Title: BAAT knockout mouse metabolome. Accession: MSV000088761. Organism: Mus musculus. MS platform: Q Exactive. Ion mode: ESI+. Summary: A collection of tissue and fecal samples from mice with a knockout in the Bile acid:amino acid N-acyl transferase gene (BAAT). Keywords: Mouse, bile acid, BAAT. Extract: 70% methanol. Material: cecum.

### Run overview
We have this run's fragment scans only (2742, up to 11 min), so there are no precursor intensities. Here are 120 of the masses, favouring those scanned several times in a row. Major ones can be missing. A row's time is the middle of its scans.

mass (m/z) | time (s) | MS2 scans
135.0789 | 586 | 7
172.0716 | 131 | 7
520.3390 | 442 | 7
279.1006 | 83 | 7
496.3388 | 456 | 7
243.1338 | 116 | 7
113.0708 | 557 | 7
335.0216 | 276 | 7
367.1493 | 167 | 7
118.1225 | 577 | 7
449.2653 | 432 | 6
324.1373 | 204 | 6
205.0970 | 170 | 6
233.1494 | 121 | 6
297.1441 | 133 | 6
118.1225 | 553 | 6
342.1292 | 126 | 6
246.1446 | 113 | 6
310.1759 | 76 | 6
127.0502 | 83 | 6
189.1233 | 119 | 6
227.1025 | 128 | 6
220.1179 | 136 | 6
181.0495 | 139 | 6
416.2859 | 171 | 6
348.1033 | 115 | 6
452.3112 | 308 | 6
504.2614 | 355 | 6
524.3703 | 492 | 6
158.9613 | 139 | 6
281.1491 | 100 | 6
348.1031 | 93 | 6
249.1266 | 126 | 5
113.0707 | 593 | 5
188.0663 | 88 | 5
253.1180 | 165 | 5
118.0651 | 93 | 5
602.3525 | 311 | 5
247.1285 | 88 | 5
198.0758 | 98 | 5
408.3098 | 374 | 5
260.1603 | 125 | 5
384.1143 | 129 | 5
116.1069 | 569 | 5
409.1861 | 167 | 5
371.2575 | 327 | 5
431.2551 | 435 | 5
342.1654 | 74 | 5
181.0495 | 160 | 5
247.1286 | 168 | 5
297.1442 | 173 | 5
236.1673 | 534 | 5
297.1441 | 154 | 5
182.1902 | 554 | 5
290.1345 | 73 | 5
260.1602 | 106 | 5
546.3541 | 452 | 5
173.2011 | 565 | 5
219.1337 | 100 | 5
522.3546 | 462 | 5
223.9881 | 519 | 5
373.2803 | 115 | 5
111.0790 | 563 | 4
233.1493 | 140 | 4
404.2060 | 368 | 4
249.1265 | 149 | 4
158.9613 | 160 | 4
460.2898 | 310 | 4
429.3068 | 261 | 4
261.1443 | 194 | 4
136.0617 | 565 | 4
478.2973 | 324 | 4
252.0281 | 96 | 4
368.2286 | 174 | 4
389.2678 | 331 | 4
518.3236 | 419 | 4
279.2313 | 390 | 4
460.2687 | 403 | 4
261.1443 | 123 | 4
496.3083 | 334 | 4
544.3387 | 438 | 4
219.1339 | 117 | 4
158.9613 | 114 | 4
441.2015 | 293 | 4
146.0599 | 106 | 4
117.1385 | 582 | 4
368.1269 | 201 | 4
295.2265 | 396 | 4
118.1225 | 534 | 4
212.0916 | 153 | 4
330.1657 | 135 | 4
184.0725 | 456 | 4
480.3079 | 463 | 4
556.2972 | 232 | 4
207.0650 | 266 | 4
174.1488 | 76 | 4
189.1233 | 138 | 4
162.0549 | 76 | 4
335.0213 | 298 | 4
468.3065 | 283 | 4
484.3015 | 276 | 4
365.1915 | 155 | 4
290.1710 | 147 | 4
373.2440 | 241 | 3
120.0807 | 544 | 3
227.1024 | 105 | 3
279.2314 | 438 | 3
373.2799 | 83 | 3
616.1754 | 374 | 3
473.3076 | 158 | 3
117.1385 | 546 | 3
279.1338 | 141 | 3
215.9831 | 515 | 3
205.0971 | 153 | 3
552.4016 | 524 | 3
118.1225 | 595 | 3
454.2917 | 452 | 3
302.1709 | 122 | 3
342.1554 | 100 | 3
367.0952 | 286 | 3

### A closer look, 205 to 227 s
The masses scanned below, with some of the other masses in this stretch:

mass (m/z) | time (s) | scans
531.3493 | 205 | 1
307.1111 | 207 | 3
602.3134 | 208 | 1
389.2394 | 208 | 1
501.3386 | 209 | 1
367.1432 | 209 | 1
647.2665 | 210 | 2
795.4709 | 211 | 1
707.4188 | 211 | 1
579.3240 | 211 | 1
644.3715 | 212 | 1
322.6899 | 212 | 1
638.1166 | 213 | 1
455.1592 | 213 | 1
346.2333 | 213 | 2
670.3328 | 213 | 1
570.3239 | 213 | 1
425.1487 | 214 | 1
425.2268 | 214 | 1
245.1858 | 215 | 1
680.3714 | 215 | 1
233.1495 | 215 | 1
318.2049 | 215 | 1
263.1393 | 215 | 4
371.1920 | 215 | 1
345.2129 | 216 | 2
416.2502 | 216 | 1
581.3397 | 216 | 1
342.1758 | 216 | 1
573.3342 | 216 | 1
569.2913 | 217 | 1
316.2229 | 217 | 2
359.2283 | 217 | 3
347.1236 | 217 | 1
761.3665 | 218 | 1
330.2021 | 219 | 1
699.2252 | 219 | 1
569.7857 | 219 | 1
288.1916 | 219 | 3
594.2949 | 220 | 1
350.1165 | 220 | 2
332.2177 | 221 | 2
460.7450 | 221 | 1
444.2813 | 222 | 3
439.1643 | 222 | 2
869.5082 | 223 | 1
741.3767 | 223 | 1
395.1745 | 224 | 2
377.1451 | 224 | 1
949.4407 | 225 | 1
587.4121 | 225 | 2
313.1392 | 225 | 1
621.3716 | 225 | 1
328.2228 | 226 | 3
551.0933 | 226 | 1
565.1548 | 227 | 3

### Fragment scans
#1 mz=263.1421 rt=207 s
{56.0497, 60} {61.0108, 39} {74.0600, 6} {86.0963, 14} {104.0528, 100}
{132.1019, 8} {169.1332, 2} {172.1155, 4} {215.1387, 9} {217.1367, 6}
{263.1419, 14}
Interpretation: C11H23N2O3S+; most likely C11H22N2O3S as [M+H]+. No structure assigned.
Fragment ions: 56.0497 = C3H6N+ | 61.0108 = C2H5S+ | 74.0600 = C3H8NO+ | 86.0963 = C5H12N+ | 104.0528 = C4H10NS+ | 132.1019 = C6H14NO2+ | 215.1387 = C10H19N2O3+ (CH4S lost) | 217.1367 = C10H21N2OS+ (CH2O2 lost) | 263.1419 = C11H23N2O3S+ (precursor)
Candidates for C11H22N2O3S [M+H]+, with the chance of each: methionylisoleucine, CCC(C)C(NC(=O)C(N)CCSC)C(=O)O, p=42% | Met-Leu, CSCCC(N)C(=O)NC(CC(C)C)C(=O)O, p=17% | other, p=41%

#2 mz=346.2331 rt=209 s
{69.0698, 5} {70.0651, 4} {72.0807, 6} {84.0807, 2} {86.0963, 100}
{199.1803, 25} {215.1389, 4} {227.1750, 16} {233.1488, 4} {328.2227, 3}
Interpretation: [M+H]+ of C16H31N3O5; a weak lead is Leu-Leu-Thr, CC(C)CC(N)C(=O)NC(CC(C)C)C(=O)NC(C(=O)O)C(C)O or something close to it. Likely class: Polypeptides.
Fragment ions: 69.0698 = C5H9+ | 70.0651 = C4H8N+ | 72.0807 = C4H10N+ | 86.0963 = C5H12N+ | 199.1803 = C11H23N2O+ | 227.1750 = C12H23N2O2+

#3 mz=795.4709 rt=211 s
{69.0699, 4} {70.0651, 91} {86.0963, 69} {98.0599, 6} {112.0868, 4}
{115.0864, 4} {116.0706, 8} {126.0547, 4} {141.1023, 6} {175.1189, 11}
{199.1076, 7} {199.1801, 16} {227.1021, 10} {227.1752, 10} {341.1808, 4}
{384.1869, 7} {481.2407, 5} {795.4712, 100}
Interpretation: Tentative composition C36H63N10O10+. This scan alone may not settle the call.
Fragment ions: 69.0699 = C5H9+ | 70.0651 = C4H8N+ | 86.0963 = C5H12N+ | 98.0599 = C5H8NO+ | 112.0868 = C5H10N3+ | 115.0864 = C5H11N2O+ | 116.0706 = C5H10NO2+ | 126.0547 = C6H8NO2+ | 141.1023 = C7H13N2O+ | 175.1189 = C6H15N4O2+ | 199.1076 = C9H15N2O3+ | 199.1801 = C11H23N2O+ | 227.1021 = C10H15N2O4+ | 227.1752 = C12H23N2O2+ | 481.2407 = C21H33N6O7+ | 795.4712 = C36H63N10O10+ (precursor)

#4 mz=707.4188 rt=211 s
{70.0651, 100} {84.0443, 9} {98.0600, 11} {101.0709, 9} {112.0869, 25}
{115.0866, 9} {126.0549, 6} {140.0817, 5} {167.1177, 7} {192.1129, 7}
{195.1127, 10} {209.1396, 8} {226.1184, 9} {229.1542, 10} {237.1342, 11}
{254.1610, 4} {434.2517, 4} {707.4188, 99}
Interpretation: By mass alone: 167.1177 C9H15N2O+, 140.0817 C6H10N3O+, 126.0549 C6H8NO2+, 115.0866 C5H11N2O+, 112.0869 C5H10N3+, 101.0709 C4H9N2O+, 98.0600 C5H8NO+, 84.0443 C4H6NO+, 70.0651 C4H8N+. Commonly read as 70.0651 (proline immonium), though other structures fit. Candidate ion formulas, none certain: C31H59N6O12+, score 0.36; C36H59N4O10+, score 0.10.

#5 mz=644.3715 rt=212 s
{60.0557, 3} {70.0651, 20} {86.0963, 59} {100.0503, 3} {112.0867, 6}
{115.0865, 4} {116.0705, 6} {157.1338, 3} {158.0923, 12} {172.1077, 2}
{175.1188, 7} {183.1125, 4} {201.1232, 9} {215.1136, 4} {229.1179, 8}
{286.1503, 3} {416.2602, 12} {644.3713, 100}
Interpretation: C27H50N9O9+; most likely C27H49N9O9 as [M+H]+. No structure assigned.
Fragment ions: 70.0651 = C4H8N+ | 86.0963 = C5H12N+ | 100.0503 = C3H6N3O+ | 112.0867 = C5H10N3+ | 115.0865 = C5H11N2O+ | 116.0705 = C5H10NO2+ | 157.1338 = C8H17N2O+ | 158.0923 = C6H12N3O2+ | 175.1188 = C6H15N4O2+ | 183.1125 = C9H15N2O2+ | 201.1232 = C9H17N2O3+ | 215.1136 = C8H15N4O3+ | 229.1179 = C10H17N2O4+ | 644.3713 = C27H50N9O9+ (precursor)

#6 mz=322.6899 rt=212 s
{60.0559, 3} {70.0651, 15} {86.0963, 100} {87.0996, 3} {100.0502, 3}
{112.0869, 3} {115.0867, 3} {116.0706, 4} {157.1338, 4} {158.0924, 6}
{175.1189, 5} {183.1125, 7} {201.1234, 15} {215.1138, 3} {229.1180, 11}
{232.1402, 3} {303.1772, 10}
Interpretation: By mass alone: 86.0963 C5H12N+, 70.0651 C4H8N+. Commonly read as 86.0963 (leucine or isoleucine immonium), though other structures fit.

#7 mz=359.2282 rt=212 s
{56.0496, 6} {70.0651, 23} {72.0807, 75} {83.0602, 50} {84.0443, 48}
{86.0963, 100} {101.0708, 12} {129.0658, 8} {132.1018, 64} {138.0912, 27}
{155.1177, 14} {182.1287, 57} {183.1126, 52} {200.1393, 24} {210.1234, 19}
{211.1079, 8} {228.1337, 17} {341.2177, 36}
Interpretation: C16H31N4O5+; most likely C16H30N4O5 as [M+H]+. No structure assigned.
Fragment ions: 56.0496 = C3H6N+ | 70.0651 = C4H8N+ | 72.0807 = C4H10N+ | 83.0602 = C4H7N2+ | 84.0443 = C4H6NO+ | 86.0963 = C5H12N+ | 101.0708 = C4H9N2O+ | 129.0658 = C5H9N2O2+ | 132.1018 = C6H14NO2+ | 138.0912 = C8H12NO+ | 155.1177 = C8H15N2O+ | 182.1287 = C9H16N3O+ | 183.1126 = C9H15N2O2+ | 200.1393 = C9H18N3O2+ | 210.1234 = C10H16N3O2+ | 211.1079 = C10H15N2O3+ | 228.1337 = C10H18N3O3+ | 341.2177 = C16H29N4O4+ (H2O lost)

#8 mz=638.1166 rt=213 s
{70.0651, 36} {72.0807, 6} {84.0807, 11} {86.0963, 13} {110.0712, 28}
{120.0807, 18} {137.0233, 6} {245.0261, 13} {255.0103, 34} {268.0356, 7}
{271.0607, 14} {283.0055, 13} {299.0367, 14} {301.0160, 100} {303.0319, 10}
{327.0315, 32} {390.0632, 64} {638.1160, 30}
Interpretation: By mass alone: 120.0807 C8H10N+, 110.0712 C5H8N3+, 86.0963 C5H12N+, 84.0807 C5H10N+, 72.0807 C4H10N+, 70.0651 C4H8N+. Commonly read as 120.0807 (phenylalanine immonium), 110.0712 (histidine immonium), 70.0651 (proline immonium), though other structures fit.

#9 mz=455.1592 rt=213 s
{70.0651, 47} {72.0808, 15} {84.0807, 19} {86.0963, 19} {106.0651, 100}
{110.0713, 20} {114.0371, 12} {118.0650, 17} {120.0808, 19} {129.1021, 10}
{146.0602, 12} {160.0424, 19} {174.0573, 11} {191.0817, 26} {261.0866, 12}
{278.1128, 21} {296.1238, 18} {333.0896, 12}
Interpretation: C19H27N4O7S+; most likely C19H26N4O7S as [M+H]+. No structure assigned.
Fragment ions: 70.0651 = C4H8N+ | 72.0808 = C4H10N+ | 84.0807 = C5H10N+ | 86.0963 = C5H12N+ | 106.0651 = C7H8N+ | 110.0713 = C5H8N3+ | 114.0371 = C5H8NS+ | 118.0650 = C8H8N+ | 120.0808 = C8H10N+ | 129.1021 = C6H13N2O+ | 146.0602 = C9H8NO+ | 160.0424 = C6H10NO2S+ | 174.0573 = C7H12NO2S+ | 191.0817 = C10H11N2O2+ | 278.1128 = C13H16N3O4+ | 296.1238 = C13H18N3O5+ | 333.0896 = C16H17N2O4S+
Candidates for C19H26N4O7S [M+H]+, with the chance of each: CC1(C)SC(C(NC(=O)C(N)c2ccccc2)C(=O)NC(CO)C(=O)O)NC1C(=O)O (in silico), p=18% | other, p=82%

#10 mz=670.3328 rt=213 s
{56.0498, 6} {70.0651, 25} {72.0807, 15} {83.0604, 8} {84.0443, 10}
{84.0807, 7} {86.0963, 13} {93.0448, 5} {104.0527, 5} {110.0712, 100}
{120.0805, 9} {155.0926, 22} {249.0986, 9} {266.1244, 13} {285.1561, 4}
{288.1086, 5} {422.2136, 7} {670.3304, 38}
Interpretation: C28H48N9O8S+; most likely C28H47N9O8S as [M+H]+. No structure assigned.
Fragment ions: 56.0498 = C3H6N+ | 70.0651 = C4H8N+ | 72.0807 = C4H10N+ | 83.0604 = C4H7N2+ | 84.0443 = C4H6NO+ | 84.0807 = C5H10N+ | 86.0963 = C5H12N+ | 93.0448 = C5H5N2+ | 104.0527 = C4H10NS+ | 110.0712 = C5H8N3+ | 120.0805 = C8H10N+ | 155.0926 = C6H11N4O+ | 249.0986 = C11H13N4O3+ | 266.1244 = C11H16N5O3+ | 670.3304 = C28H48N9O8S+ (precursor)
Candidates for C28H47N9O8S [M+H]+, with the chance of each: CSCCC(NC(=O)C(NC(=O)CNC(=O)C(CCC(N)=O)NC(=O)C(N)Cc1cnc[nH]1)C(C)C)C(=O)NC(C(=O)O)C(C)C (in silico), p=18% | other, p=82%

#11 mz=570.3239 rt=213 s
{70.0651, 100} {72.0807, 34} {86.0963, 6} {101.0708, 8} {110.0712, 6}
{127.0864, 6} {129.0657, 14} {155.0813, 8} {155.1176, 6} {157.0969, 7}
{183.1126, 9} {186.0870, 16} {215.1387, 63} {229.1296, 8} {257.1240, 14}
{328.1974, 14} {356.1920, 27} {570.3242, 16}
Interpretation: C25H44N7O8+; most likely C25H43N7O8 as [M+H]+. No structure assigned. Likely class: Polypeptides.
Fragment ions: 70.0651 = C4H8N+ | 72.0807 = C4H10N+ | 86.0963 = C5H12N+ | 101.0708 = C4H9N2O+ | 110.0712 = C5H8N3+ | 127.0864 = C6H11N2O+ | 129.0657 = C5H9N2O2+ | 155.0813 = C7H11N2O2+ | 155.1176 = C8H15N2O+ | 157.0969 = C7H13N2O2+ | 183.1126 = C9H15N2O2+ | 186.0870 = C7H12N3O3+ | 215.1387 = C10H19N2O3+ | 229.1296 = C9H17N4O3+ | 257.1240 = C10H17N4O4+ | 356.1920 = C15H26N5O5+ | 570.3242 = C25H44N7O8+ (precursor)
Candidates for C25H43N7O8 [M+H]+, with the chance of each: CC(N)C(=O)NCC(=O)NCC(=O)NC(C)C(=O)NC(C(=O)N1CCCC1C(=O)NC(C(=O)O)C(C)C)C(C)C (in silico), p=7% | CC(NC(=O)CN)C(=O)NCC(=O)NC(C)C(=O)NC(C(=O)N1CCCC1C(=O)NC(C(=O)O)C(C)C)C(C)C (in silico), p=3% | other, p=90%

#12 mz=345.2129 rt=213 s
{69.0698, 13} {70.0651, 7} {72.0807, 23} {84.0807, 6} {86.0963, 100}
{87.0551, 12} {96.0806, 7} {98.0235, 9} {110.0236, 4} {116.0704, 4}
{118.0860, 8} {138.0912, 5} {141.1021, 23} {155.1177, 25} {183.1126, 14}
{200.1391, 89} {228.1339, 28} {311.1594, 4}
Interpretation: [M+H]+ of C15H28N4O5; a weak lead is Asn-Ile-Val, CCC(C)C(NC(=O)C(N)CC(N)=O)C(=O)NC(C(=O)O)C(C)C or something close to it.
Fragment ions: 69.0698 = C5H9+ | 70.0651 = C4H8N+ | 72.0807 = C4H10N+ | 84.0807 = C5H10N+ | 86.0963 = C5H12N+ | 87.0551 = C3H7N2O+ | 96.0806 = C6H10N+ | 98.0235 = C4H4NO2+ | 116.0704 = C5H10NO2+ | 118.0860 = C5H12NO2+ | 138.0912 = C8H12NO+ | 141.1021 = C7H13N2O+ | 155.1177 = C8H15N2O+ | 183.1126 = C9H15N2O2+ | 200.1391 = C9H18N3O2+ | 228.1339 = C10H18N3O3+
Candidates for C15H28N4O5 [M+H]+, with the chance of each: Asn-Ile-Val, CCC(C)C(NC(=O)C(N)CC(N)=O)C(=O)NC(C(=O)O)C(C)C, p=29% | Asn-Leu-Val, CC(C)CC(NC(=O)C(N)CC(N)=O)C(=O)NC(C(=O)O)C(C)C, p=7% | other, p=64%

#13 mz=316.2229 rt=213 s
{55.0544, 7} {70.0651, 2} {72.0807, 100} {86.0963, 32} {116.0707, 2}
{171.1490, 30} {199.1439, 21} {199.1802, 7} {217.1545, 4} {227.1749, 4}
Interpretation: [M+H]+ of C15H29N3O4; probably CC(C)C(N)C(=O)NC(C(=O)NC(C(=O)O)C(C)C)C(C)C or a near isomer. Likely class: Polypeptides.
Fragment ions: 55.0544 = C4H7+ | 72.0807 = C4H10N+ | 86.0963 = C5H12N+ | 171.1490 = C9H19N2O+ | 199.1439 = C10H19N2O2+ | 199.1802 = C11H23N2O+ | 217.1545 = C10H21N2O3+ (C5H9NO lost)

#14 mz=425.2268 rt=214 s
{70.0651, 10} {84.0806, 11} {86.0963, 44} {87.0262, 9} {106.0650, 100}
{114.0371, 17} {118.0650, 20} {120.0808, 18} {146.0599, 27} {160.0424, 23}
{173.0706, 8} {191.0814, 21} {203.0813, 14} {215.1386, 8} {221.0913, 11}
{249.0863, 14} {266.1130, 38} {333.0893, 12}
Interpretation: By mass alone: 120.0808 C8H10N+, 118.0650 C8H8N+, 106.0650 C7H8N+, 86.0963 C5H12N+, 84.0806 C5H10N+, 70.0651 C4H8N+. Commonly read as 120.0808 (phenylalanine immonium), 86.0963 (leucine or isoleucine immonium), though other structures fit.

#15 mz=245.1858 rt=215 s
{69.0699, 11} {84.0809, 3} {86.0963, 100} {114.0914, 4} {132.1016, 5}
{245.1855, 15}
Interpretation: [M+H]+ of C12H24N2O3; a weak lead is H-Leu-Ile-OH, CCC(C)C(NC(=O)C(N)CC(C)C)C(=O)O or something close to it. Likely class: Carboxylic acids and derivatives.
Fragment ions: 69.0699 = C5H9+ | 86.0963 = C5H12N+ | 114.0914 = C6H12NO+ | 132.1016 = C6H14NO2+ | 245.1855 = C12H25N2O3+ (precursor)

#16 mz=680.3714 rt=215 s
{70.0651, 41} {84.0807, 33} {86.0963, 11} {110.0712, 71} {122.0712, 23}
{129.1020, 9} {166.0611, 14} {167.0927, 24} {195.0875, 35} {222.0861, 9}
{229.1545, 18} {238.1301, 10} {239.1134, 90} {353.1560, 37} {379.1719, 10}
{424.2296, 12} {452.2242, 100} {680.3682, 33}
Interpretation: C30H50N9O9+; most likely C30H49N9O9 as [M+H]+. No structure assigned.
Fragment ions: 70.0651 = C4H8N+ | 84.0807 = C5H10N+ | 86.0963 = C5H12N+ | 110.0712 = C5H8N3+ | 122.0712 = C6H8N3+ | 129.1020 = C6H13N2O+ | 166.0611 = C7H8N3O2+ | 167.0927 = C7H11N4O+ | 195.0875 = C8H11N4O2+ | 229.1545 = C11H21N2O3+ | 238.1301 = C10H16N5O2+ | 239.1134 = C10H15N4O3+ | 452.2242 = C19H30N7O6+ | 680.3682 = C30H50N9O9+ (precursor)

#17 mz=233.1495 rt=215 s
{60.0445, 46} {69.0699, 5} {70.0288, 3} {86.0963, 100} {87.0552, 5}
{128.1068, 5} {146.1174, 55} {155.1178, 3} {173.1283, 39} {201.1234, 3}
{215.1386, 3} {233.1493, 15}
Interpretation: C10H21N2O4+; most likely C10H20N2O4 as [M+H]+. No structure assigned. Likely class: Carboxylic acids and derivatives.
Fragment ions: 60.0445 = C2H6NO+ | 69.0699 = C5H9+ | 86.0963 = C5H12N+ | 87.0552 = C3H7N2O+ | 128.1068 = C7H14NO+ | 146.1174 = C7H16NO2+ (C3H5NO2 lost) | 173.1283 = C8H17N2O2+ (C2H4O2 lost) | 233.1493 = C10H21N2O4+ (precursor)
Candidates for C10H20N2O4 [M+H]+, with the chance of each: CCC(C)C(NC(=O)C(N)CO)C(=O)OC (in silico), p=12% | other, p=88%

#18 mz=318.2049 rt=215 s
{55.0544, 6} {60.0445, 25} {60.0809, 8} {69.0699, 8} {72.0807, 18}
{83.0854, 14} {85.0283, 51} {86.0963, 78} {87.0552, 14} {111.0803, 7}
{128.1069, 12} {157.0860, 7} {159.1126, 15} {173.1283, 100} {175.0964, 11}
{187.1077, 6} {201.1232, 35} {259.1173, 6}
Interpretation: By mass alone: 157.0860 C8H13O3+, 128.1069 C7H14NO+, 111.0803 C7H11O+, 87.0552 C3H7N2O+, 86.0963 C5H12N+, 85.0283 C4H5O2+, 83.0854 C6H11+, 72.0807 C4H10N+, 69.0699 C5H9+, 60.0809 C3H10N+, 60.0445 C2H6NO+, 55.0544 C4H7+. Commonly read as 86.0963 (leucine or isoleucine immonium), 85.0283 (the acylcarnitine marker), though other structures fit.

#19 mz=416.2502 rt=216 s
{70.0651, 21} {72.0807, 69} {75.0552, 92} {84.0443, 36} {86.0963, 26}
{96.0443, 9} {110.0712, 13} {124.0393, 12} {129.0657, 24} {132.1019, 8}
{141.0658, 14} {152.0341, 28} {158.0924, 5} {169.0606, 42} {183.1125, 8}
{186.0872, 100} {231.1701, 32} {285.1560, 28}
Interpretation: C18H34N5O6+; most likely C18H33N5O6 as [M+H]+. No structure assigned.
Fragment ions: 70.0651 = C4H8N+ | 72.0807 = C4H10N+ | 75.0552 = C2H7N2O+ | 84.0443 = C4H6NO+ | 86.0963 = C5H12N+ | 96.0443 = C5H6NO+ | 110.0712 = C5H8N3+ | 124.0393 = C6H6NO2+ | 129.0657 = C5H9N2O2+ | 132.1019 = C6H14NO2+ | 141.0658 = C6H9N2O2+ | 152.0341 = C7H6NO3+ | 158.0924 = C6H12N3O2+ | 169.0606 = C7H9N2O3+ | 183.1125 = C9H15N2O2+ | 186.0872 = C7H12N3O3+ | 231.1701 = C11H23N2O3+ | 285.1560 = C12H21N4O4+

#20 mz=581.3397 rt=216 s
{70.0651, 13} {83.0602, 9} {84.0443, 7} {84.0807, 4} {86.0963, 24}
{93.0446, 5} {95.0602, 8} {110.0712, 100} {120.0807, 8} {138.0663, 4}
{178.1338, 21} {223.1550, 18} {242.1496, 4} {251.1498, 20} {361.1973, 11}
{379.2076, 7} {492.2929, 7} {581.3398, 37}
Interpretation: C26H45N8O7+; most likely C26H44N8O7 as [M+H]+. No structure assigned.
Fragment ions: 70.0651 = C4H8N+ | 83.0602 = C4H7N2+ | 84.0443 = C4H6NO+ | 86.0963 = C5H12N+ | 93.0446 = C5H5N2+ | 95.0602 = C5H7N2+ | 110.0712 = C5H8N3+ | 120.0807 = C8H10N+ | 138.0663 = C6H8N3O+ | 178.1338 = C10H16N3+ | 223.1550 = C11H19N4O+ | 242.1496 = C11H20N3O3+ | 251.1498 = C12H19N4O2+ | 379.2076 = C17H27N6O4+ | 492.2929 = C23H38N7O5+ (C3H7NO2 lost) | 581.3398 = C26H45N8O7+ (precursor)
Candidates for C26H44N8O7 [M+H]+, with the chance of each: CC(C)CC(NC(=O)C(N)Cc1cnc[nH]1)C(=O)NC(CCC(N)=O)C(=O)NC(CC(C)C)C(=O)NC(C)C(=O)O (in silico), p=8% | CC(C)CC(N)C(=O)NC(Cc1cnc[nH]1)C(=O)NC(CCC(N)=O)C(=O)NC(CC(C)C)C(=O)NC(C)C(=O)O (in silico), p=4% | other, p=88%

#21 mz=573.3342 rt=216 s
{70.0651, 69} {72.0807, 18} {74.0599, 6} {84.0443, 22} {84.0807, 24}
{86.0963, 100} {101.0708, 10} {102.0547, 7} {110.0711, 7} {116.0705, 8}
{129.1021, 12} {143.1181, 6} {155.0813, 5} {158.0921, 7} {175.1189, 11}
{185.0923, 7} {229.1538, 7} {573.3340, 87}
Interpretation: Tentative composition C24H45N8O8+.
Fragment ions: 70.0651 = C4H8N+ | 72.0807 = C4H10N+ | 74.0599 = C3H8NO+ | 84.0443 = C4H6NO+ | 84.0807 = C5H10N+ | 86.0963 = C5H12N+ | 101.0708 = C4H9N2O+ | 102.0547 = C4H8NO2+ | 110.0711 = C5H8N3+ | 116.0705 = C5H10NO2+ | 129.1021 = C6H13N2O+ | 143.1181 = C7H15N2O+ | 155.0813 = C7H11N2O2+ | 158.0921 = C6H12N3O2+ | 175.1189 = C6H15N4O2+ | 185.0923 = C8H13N2O3+ | 229.1538 = C11H21N2O3+ | 573.3340 = C24H45N8O8+ (precursor)

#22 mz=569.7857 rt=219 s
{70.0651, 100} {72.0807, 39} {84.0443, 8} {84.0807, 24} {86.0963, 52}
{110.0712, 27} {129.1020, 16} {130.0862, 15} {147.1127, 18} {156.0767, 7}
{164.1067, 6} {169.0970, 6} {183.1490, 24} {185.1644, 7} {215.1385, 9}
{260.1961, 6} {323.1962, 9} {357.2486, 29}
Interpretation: By mass alone: 169.0970 C8H13N2O2+, 164.1067 C10H14NO+, 156.0767 C6H10N3O2+, 147.1127 C6H15N2O2+, 130.0862 C6H12NO2+, 129.1020 C6H13N2O+, 110.0712 C5H8N3+, 86.0963 C5H12N+, 84.0807 C5H10N+, 84.0443 C4H6NO+, 72.0807 C4H10N+, 70.0651 C4H8N+. Commonly read as 110.0712 (histidine immonium), 86.0963 (leucine or isoleucine immonium), 84.0807 (lysine or pipecolate immonium), though other structures fit.

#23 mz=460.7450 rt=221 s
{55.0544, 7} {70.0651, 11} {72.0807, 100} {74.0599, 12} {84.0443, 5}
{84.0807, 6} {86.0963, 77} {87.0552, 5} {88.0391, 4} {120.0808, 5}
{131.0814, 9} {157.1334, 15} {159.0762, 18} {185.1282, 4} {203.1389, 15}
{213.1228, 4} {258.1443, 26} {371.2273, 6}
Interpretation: By mass alone: 159.0762 C6H11N2O3+, 157.1334 C8H17N2O+, 131.0814 C5H11N2O2+, 86.0963 C5H12N+, 84.0807 C5H10N+, 74.0599 C3H8NO+, 72.0807 C4H10N+, 70.0651 C4H8N+, 55.0544 C4H7+. Commonly read as 86.0963 (leucine or isoleucine immonium), though other structures fit.

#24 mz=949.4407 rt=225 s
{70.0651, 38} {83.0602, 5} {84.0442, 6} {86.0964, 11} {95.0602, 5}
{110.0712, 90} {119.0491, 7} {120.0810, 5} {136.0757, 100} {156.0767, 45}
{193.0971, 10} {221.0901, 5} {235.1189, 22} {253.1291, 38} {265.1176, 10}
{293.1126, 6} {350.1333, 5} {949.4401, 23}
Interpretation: By mass alone: 156.0767 C6H10N3O2+, 136.0757 C8H10NO+, 110.0712 C5H8N3+, 95.0602 C5H7N2+, 86.0964 C5H12N+, 84.0442 C4H6NO+, 83.0602 C4H7N2+, 70.0651 C4H8N+. Commonly read as 136.0757 (tyrosine immonium), 110.0712 (histidine immonium), 70.0651 (proline immonium), though other structures fit.

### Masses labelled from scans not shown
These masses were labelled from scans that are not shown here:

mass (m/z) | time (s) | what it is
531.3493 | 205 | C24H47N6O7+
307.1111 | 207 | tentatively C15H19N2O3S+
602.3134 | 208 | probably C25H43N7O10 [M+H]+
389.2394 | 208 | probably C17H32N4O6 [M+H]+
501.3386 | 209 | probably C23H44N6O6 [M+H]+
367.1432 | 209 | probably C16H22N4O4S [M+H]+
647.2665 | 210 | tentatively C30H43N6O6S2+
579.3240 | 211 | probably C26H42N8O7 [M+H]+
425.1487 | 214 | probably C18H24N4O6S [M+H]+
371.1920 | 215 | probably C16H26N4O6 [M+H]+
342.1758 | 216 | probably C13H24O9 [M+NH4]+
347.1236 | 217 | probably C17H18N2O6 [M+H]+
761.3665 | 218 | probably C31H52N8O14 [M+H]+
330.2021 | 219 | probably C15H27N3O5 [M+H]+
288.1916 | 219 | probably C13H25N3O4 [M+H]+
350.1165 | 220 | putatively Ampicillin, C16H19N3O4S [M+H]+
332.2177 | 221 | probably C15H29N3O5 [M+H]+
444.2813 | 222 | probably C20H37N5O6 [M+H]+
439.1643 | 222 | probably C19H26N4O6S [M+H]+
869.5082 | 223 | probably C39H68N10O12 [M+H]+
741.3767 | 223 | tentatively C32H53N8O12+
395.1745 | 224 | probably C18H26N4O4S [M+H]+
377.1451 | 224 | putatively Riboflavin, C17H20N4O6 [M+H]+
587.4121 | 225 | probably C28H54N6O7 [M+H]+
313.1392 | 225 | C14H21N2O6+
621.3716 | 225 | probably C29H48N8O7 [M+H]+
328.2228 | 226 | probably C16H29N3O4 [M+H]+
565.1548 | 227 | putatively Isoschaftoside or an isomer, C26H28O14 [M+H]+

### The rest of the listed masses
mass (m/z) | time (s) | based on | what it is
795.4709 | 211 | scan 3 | tentatively C36H63N10O10+
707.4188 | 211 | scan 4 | no label
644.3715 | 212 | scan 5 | probably C27H49N9O9 [M+H]+
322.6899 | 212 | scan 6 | no label
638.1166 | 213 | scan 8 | no label
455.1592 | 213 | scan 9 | probably C19H26N4O7S [M+H]+
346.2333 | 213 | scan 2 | tentatively Leu-Leu-Thr or an isomer, C16H31N3O5 [M+H]+
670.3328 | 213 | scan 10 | probably C28H47N9O8S [M+H]+
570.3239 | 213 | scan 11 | probably C25H43N7O8 [M+H]+
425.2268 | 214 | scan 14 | no label
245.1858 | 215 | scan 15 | tentatively H-Leu-Ile-OH or an isomer, C12H24N2O3 [M+H]+
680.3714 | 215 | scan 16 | probably C30H49N9O9 [M+H]+
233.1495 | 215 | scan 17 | probably C10H20N2O4 [M+H]+
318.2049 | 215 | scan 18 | no label
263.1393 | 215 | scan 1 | probably C11H22N2O3S [M+H]+
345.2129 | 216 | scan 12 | tentatively Asn-Ile-Val or an isomer, C15H28N4O5 [M+H]+
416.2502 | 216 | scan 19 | probably C18H33N5O6 [M+H]+
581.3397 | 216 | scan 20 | probably C26H44N8O7 [M+H]+
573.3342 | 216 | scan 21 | tentatively C24H45N8O8+
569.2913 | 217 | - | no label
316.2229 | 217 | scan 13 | likely CC(C)C(N)C(=O)NC(C(=O)NC(C(=O)O)C(C)C)C(C)C or an isomer, C15H29N3O4 [M+H]+
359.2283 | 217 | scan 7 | probably C16H30N4O5 [M+H]+
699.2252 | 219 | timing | probably [2M+H]+ of the molecule that gives 350.1165 (putatively Ampicillin)
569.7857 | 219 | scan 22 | no label
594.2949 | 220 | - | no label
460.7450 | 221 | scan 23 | no label
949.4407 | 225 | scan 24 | no label
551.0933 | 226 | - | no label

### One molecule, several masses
- At 220 s, 2 masses probably come from one molecule, putatively Ampicillin (C16H19N3O4S): 350.1165 [M+H]+ and 699.2252 [2M+H]+.